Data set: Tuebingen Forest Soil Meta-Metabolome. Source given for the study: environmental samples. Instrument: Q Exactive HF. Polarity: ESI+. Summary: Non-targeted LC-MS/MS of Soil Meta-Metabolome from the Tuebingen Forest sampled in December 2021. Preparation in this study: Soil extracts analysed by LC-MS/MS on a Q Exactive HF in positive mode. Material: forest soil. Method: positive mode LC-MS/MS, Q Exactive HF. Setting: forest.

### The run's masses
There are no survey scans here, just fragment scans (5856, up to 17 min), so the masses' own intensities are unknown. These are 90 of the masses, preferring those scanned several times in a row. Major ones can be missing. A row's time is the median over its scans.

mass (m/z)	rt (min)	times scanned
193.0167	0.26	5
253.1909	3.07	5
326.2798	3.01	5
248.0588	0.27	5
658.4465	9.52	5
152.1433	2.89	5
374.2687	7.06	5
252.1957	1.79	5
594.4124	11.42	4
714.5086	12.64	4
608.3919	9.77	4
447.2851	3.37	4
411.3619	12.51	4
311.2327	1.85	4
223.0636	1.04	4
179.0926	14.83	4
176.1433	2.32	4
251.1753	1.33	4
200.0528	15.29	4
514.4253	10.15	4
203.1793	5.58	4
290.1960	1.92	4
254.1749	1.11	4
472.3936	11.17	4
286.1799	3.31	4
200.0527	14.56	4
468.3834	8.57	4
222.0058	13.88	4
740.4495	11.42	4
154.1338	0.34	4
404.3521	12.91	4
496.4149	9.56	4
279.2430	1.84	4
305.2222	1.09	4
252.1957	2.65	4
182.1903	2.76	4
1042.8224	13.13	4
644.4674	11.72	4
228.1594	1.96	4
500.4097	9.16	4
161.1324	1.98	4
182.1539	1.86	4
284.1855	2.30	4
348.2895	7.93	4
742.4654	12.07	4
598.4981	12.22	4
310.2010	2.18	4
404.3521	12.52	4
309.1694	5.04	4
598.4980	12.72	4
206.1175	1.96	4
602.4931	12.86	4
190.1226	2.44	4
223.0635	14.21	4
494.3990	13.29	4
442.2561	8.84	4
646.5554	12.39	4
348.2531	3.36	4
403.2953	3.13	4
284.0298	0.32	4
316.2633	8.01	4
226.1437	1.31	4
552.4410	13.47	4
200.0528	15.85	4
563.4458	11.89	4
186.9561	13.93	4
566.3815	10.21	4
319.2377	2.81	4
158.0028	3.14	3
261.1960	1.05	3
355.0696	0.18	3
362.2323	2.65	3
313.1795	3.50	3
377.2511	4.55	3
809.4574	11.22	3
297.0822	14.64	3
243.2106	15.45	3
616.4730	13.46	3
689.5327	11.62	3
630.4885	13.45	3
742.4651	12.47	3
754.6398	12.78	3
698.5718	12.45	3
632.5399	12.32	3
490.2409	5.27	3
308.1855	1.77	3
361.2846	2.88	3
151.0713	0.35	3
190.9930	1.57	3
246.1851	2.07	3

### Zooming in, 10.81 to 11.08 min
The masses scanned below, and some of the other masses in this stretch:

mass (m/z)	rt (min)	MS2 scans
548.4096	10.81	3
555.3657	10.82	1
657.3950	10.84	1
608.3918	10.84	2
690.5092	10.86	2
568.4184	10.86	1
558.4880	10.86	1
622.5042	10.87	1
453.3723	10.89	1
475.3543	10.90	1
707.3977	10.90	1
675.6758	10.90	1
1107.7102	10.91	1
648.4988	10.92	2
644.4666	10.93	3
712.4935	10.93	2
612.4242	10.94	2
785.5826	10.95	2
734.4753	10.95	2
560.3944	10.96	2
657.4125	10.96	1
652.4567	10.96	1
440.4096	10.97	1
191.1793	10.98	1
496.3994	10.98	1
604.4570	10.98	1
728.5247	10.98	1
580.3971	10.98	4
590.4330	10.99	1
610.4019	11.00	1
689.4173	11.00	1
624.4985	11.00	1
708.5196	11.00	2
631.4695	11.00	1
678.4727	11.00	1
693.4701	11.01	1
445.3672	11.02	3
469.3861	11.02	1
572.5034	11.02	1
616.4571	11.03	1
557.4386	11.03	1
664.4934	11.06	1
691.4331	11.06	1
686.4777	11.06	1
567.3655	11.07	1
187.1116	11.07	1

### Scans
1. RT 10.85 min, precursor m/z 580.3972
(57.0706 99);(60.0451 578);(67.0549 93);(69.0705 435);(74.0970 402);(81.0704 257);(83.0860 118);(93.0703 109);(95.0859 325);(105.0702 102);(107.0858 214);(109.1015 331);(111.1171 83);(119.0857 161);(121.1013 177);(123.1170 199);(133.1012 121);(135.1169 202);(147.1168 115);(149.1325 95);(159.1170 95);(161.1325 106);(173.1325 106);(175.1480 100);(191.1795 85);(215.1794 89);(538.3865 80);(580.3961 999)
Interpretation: Losses from the precursor: C2H2O to 538.3865. Low-mass fragments fit 119.0857 C9H11+, 111.1171 C8H15+, 109.1015 C8H13+, 107.0858 C8H11+, 105.0702 C8H9+, 95.0859 C7H11+, 93.0703 C7H9+, 83.0860 C6H11+, 81.0704 C6H9+.

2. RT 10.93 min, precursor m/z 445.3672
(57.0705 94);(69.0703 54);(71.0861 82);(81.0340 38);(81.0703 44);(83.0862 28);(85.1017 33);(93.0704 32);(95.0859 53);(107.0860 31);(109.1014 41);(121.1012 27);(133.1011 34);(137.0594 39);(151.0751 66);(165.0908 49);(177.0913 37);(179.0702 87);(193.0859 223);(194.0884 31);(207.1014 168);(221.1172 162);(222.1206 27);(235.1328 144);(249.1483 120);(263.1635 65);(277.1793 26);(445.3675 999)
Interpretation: Ion formula probably C29H49O3+. Estimated probability 0.81.
Assigned peaks: m/z 445.3675 C29H49O3+ precursor | m/z 277.1793 C17H25O3+ | m/z 263.1635 C16H23O3+ | m/z 249.1483 C15H21O3+ | m/z 235.1328 C14H19O3+ | m/z 221.1172 C13H17O3+ | m/z 207.1014 C12H15O3+ | m/z 193.0859 C11H13O3+ | m/z 179.0702 C10H11O3+ | m/z 177.0913 C11H13O2+ | m/z 165.0908 C10H13O2+ | m/z 151.0751 C9H11O2+ | m/z 137.0594 C8H9O2+ | m/z 109.1014 C8H13+ | m/z 107.0860 C8H11+ | m/z 95.0859 C7H11+ | m/z 93.0704 C7H9+ | m/z 85.1017 C6H13+ | m/z 83.0862 C6H11+ | m/z 81.0703 C6H9+ | m/z 81.0340 C5H5O+ | m/z 71.0861 C5H11+ | m/z 69.0703 C5H9+ | m/z 57.0705 C4H9+

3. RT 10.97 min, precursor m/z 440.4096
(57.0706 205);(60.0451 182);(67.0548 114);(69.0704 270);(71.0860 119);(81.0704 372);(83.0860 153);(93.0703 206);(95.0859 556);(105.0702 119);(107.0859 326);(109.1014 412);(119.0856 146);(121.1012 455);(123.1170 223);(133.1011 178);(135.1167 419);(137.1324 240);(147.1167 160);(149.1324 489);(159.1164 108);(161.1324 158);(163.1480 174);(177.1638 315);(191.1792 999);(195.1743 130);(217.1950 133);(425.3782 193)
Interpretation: Ion formula probably C27H54NO3+. Estimated probability 0.58.
Assigned peaks: m/z 217.1950 C16H25+ | m/z 195.1743 C13H23O+ | m/z 191.1792 C14H23+ | m/z 177.1638 C13H21+ | m/z 163.1480 C12H19+ | m/z 137.1324 C10H17+ | m/z 119.0856 C9H11+ | m/z 109.1014 C8H13+ | m/z 107.0859 C8H11+ | m/z 105.0702 C8H9+ | m/z 95.0859 C7H11+ | m/z 93.0703 C7H9+ | m/z 83.0860 C6H11+ | m/z 81.0704 C6H9+ | m/z 71.0860 C5H11+ | m/z 69.0704 C5H9+ | m/z 67.0548 C5H7+ | m/z 60.0451 C2H6NO+ | m/z 57.0706 C4H9+

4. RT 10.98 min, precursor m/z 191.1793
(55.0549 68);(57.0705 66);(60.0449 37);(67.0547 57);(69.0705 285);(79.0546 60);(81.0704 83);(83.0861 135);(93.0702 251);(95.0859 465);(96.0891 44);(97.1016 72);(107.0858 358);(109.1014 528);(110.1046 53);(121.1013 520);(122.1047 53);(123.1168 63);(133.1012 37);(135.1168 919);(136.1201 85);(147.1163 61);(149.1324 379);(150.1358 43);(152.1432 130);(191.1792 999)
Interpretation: The ion is C14H23+. Estimated probability 1.00.
Assigned peaks: m/z 191.1792 C14H23+ precursor | m/z 109.1014 C8H13+ loss of C6H10 | m/z 107.0858 C8H11+ loss of C6H12 | m/z 97.1016 C7H13+ loss of C7H10 | m/z 95.0859 C7H11+ loss of C7H12 | m/z 93.0702 C7H9+ loss of C7H14 | m/z 83.0861 C6H11+ | m/z 81.0704 C6H9+ | m/z 79.0546 C6H7+ | m/z 69.0705 C5H9+ | m/z 67.0547 C5H7+ | m/z 57.0705 C4H9+ | m/z 55.0549 C4H7+

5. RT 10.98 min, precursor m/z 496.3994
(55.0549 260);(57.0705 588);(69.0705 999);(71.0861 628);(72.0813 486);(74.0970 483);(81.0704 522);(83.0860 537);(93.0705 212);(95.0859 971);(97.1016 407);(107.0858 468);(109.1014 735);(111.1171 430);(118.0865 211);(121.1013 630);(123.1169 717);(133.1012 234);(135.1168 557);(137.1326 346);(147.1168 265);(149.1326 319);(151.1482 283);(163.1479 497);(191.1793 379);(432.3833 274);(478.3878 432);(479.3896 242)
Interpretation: C29H54NO5+; most likely C29H53NO5 as [M+H]+. No structure assigned. Estimated probability 0.89.
Assigned peaks: m/z 432.3833 C28H50NO2+ loss of CH2O2 + H2O | m/z 191.1793 C14H23+ | m/z 163.1479 C12H19+ | m/z 151.1482 C11H19+ | m/z 137.1326 C10H17+ | m/z 118.0865 C5H12NO2+ | m/z 111.1171 C8H15+ | m/z 109.1014 C8H13+ | m/z 107.0858 C8H11+ | m/z 97.1016 C7H13+ | m/z 95.0859 C7H11+ | m/z 93.0705 C7H9+ | m/z 83.0860 C6H11+ | m/z 81.0704 C6H9+ | m/z 74.0970 C4H12N+ | m/z 72.0813 C4H10N+ | m/z 71.0861 C5H11+ | m/z 69.0705 C5H9+ | m/z 57.0705 C4H9+ | m/z 55.0549 C4H7+

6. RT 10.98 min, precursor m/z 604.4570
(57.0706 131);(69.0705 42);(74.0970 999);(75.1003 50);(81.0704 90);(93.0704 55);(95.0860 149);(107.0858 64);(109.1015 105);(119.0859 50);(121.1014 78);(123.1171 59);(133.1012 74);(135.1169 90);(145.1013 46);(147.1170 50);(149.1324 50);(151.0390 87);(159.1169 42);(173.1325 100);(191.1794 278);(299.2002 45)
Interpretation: Ion formula probably C36H62NO6+. Estimated probability 0.85.
Assigned peaks: m/z 299.2002 C20H27O2+ | m/z 191.1794 C14H23+ | m/z 151.0390 C8H7O3+ | m/z 119.0859 C9H11+ | m/z 109.1015 C8H13+ | m/z 107.0858 C8H11+ | m/z 95.0860 C7H11+ | m/z 93.0704 C7H9+ | m/z 81.0704 C6H9+ | m/z 69.0705 C5H9+ | m/z 57.0706 C4H9+

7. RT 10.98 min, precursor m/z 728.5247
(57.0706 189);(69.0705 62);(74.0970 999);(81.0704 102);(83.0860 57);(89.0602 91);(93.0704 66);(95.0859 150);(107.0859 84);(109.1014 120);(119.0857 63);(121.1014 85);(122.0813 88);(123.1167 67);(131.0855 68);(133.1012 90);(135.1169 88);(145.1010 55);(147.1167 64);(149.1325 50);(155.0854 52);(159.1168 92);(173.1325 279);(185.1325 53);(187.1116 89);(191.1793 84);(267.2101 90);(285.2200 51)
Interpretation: Low-mass fragments fit 155.0854 C12H11+, 122.0813 C4H12NO3+, 119.0857 C9H11+, 109.1014 C8H13+, 107.0859 C8H11+, 95.0859 C7H11+, 93.0704 C7H9+, 89.0602 C4H9O2+, 83.0860 C6H11+, 81.0704 C6H9+.

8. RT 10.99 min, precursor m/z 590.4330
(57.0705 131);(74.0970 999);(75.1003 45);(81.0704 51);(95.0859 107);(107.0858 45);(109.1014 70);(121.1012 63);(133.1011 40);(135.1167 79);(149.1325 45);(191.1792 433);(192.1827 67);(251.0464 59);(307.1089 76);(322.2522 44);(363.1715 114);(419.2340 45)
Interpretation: Formula candidates: C35H61NO4P+ 0.21. Low-mass fragments fit 109.1014 C8H13+, 95.0859 C7H11+, 81.0704 C6H9+, 74.0970 C4H12N+.

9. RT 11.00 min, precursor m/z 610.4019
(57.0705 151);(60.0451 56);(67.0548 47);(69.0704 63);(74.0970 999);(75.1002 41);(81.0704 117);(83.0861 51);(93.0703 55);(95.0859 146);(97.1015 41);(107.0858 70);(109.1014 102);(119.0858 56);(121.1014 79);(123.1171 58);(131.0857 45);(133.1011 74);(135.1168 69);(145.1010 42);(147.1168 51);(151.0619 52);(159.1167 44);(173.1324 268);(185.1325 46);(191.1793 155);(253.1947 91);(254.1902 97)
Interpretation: Low-mass fragments fit 151.0619 C6H7N4O+, 119.0858 C9H11+, 109.1014 C8H13+, 107.0858 C8H11+, 95.0859 C7H11+, 93.0703 C7H9+, 83.0861 C6H11+, 81.0704 C6H9+, 69.0704 C5H9+.

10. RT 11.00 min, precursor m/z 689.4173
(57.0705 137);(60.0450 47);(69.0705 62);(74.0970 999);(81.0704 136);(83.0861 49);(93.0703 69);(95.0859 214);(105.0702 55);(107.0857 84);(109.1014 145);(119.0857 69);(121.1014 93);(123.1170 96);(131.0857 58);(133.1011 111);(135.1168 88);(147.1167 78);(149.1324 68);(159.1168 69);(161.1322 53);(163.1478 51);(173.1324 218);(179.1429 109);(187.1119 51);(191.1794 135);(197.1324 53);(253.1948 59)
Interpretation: Low-mass fragments fit 119.0857 C9H11+, 109.1014 C8H13+, 107.0857 C8H11+, 105.0702 C8H9+, 95.0859 C7H11+, 93.0703 C7H9+, 81.0704 C6H9+.

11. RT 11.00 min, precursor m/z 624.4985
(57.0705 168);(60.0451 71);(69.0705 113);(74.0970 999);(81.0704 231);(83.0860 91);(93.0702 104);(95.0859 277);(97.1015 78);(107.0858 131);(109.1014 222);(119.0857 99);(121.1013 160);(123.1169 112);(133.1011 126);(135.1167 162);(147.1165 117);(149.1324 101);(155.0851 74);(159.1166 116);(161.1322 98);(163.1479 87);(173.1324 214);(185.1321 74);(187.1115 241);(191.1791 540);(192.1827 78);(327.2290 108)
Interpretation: The ion is C40H66NO4+. Estimated probability 0.98.
Assigned peaks: m/z 191.1791 C14H23+ | m/z 187.1115 C13H15O+ | m/z 163.1479 C12H19+ | m/z 155.0851 C12H11+ | m/z 119.0857 C9H11+ | m/z 109.1014 C8H13+ | m/z 107.0858 C8H11+ | m/z 97.1015 C7H13+ | m/z 95.0859 C7H11+ | m/z 93.0702 C7H9+ | m/z 83.0860 C6H11+ | m/z 81.0704 C6H9+ | m/z 69.0705 C5H9+ | m/z 57.0705 C4H9+

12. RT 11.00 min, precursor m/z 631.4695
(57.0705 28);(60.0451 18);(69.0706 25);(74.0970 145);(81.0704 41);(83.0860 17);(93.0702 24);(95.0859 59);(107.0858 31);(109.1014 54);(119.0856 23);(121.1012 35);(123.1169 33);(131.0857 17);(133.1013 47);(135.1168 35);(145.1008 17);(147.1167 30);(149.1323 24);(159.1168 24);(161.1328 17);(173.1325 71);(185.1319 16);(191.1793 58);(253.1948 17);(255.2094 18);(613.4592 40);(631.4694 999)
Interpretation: C40H64NaO4+; most likely C40H64O4 as [M+Na]+. No structure assigned. Another ion of the same compound would help confirm this. Estimated probability 0.84.
Assigned peaks: m/z 631.4694 C40H64NaO4+ precursor | m/z 613.4592 C40H62NaO3+ loss of H2O | m/z 253.1948 C19H25+ | m/z 191.1793 C14H23+ | m/z 119.0856 C9H11+ | m/z 109.1014 C8H13+ | m/z 107.0858 C8H11+ | m/z 95.0859 C7H11+ | m/z 93.0702 C7H9+ | m/z 83.0860 C6H11+ | m/z 81.0704 C6H9+ | m/z 69.0706 C5H9+ | m/z 57.0705 C4H9+

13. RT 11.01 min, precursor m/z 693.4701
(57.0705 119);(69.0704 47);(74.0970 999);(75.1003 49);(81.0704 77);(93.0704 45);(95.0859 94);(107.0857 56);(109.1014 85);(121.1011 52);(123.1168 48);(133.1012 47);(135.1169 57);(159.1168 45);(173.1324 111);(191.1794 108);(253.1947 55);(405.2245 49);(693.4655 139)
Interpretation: Low-mass fragments fit 109.1014 C8H13+, 107.0857 C8H11+, 95.0859 C7H11+, 81.0704 C6H9+, 74.0970 C4H12N+.

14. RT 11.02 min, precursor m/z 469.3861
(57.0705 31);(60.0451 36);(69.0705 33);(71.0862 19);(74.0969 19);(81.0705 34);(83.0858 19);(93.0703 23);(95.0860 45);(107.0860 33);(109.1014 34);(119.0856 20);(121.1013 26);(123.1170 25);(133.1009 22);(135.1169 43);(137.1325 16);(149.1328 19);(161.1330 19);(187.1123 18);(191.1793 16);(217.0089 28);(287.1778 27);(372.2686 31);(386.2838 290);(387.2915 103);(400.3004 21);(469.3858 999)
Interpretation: The ion is C26H54NaO5+. Another ion of the same compound would help confirm this.

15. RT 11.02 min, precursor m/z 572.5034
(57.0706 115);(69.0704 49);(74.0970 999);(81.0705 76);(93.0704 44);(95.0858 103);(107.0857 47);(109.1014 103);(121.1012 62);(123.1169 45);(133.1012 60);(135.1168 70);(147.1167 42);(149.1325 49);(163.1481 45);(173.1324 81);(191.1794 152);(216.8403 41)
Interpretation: Low-mass fragments fit 109.1014 C8H13+, 95.0858 C7H11+.

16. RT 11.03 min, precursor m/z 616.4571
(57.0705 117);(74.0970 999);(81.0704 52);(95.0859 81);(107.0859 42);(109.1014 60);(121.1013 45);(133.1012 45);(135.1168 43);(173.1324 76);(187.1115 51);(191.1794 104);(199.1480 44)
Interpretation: Low-mass fragments fit 109.1014 C8H13+, 95.0859 C7H11+, 81.0704 C6H9+.

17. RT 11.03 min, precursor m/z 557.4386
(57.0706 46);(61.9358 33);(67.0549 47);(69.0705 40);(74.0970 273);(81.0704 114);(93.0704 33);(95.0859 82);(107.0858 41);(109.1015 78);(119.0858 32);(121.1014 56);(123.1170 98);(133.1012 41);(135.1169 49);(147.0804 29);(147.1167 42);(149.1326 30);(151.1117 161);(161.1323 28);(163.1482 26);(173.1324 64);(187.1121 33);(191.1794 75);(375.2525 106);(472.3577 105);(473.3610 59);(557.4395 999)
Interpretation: C30H62NaO7+; most likely C30H62O7 as [M+Na]+. No structure assigned. Estimated probability 0.89. Class: Organooxygen compounds. Another ion of the same compound would help confirm this.
Assigned peaks: m/z 557.4395 C30H62NaO7+ precursor | m/z 191.1794 C14H23+ | m/z 187.1121 C13H15O+ | m/z 163.1482 C12H19+ | m/z 151.1117 C10H15O+ | m/z 147.0804 C10H11O+ | m/z 119.0858 C9H11+ | m/z 109.1015 C8H13+ | m/z 107.0858 C8H11+ | m/z 95.0859 C7H11+ | m/z 93.0704 C7H9+ | m/z 81.0704 C6H9+ | m/z 69.0705 C5H9+ | m/z 67.0549 C5H7+ | m/z 57.0706 C4H9+

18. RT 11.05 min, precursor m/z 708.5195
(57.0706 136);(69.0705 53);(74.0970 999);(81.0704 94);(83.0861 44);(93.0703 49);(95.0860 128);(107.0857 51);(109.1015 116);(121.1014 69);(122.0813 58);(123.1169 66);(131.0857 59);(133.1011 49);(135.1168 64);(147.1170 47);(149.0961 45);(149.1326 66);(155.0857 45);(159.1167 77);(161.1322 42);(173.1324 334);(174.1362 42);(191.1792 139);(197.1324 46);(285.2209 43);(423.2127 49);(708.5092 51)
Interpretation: Ion formula probably C44H70NO6+. Estimated probability 0.53.
Assigned peaks: m/z 285.2209 C20H29O+ | m/z 197.1324 C15H17+ | m/z 191.1792 C14H23+ | m/z 155.0857 C12H11+ | m/z 149.0961 C10H13O+ | m/z 109.1015 C8H13+ | m/z 107.0857 C8H11+ | m/z 95.0860 C7H11+ | m/z 93.0703 C7H9+ | m/z 83.0861 C6H11+ | m/z 81.0704 C6H9+ | m/z 69.0705 C5H9+ | m/z 57.0706 C4H9+

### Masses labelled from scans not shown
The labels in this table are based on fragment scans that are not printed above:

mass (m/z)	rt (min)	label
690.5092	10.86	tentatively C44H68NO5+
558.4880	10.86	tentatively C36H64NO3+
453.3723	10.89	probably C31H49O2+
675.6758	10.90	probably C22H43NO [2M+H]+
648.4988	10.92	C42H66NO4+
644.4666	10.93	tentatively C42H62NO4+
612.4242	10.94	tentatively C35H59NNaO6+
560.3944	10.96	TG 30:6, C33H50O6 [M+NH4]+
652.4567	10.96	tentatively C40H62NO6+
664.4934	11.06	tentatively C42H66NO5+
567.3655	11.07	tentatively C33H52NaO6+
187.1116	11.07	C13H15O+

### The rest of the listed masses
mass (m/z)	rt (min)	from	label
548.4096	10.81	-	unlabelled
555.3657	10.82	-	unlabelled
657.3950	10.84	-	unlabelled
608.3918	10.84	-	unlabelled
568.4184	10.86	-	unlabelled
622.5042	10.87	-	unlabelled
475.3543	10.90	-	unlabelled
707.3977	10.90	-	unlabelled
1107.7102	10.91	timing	probably [2M+Na]+ of the molecule that gives 560.3944 (TG 30:6)
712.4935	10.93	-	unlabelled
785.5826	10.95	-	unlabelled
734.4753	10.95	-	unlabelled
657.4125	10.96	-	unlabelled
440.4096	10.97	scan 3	tentatively C27H54NO3+
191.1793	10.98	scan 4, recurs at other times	C14H23+ (perhaps background, or a peak's tail)
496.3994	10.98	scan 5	probably C29H53NO5 [M+H]+
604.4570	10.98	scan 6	tentatively C36H62NO6+
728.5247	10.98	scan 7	unlabelled
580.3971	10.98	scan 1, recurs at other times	unlabelled (perhaps background, or a peak's tail)
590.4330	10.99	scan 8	unlabelled
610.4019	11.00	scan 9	unlabelled
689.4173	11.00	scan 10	unlabelled
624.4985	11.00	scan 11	C40H66NO4+
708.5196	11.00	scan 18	tentatively C44H70NO6+
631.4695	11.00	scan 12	probably C40H64O4 [M+Na]+
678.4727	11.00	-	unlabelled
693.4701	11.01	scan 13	unlabelled
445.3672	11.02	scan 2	tentatively C29H49O3+
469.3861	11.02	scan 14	probably C26H54NaO5+
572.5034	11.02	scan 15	unlabelled
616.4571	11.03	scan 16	unlabelled
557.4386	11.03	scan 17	probably C30H62O7 [M+Na]+
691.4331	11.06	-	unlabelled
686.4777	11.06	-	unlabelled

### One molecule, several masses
- At 10.96 min, 2 masses probably come from one molecule, TG 30:6 (C33H50O6): 560.3944 [M+NH4]+ and 1107.7102 [2M+Na]+.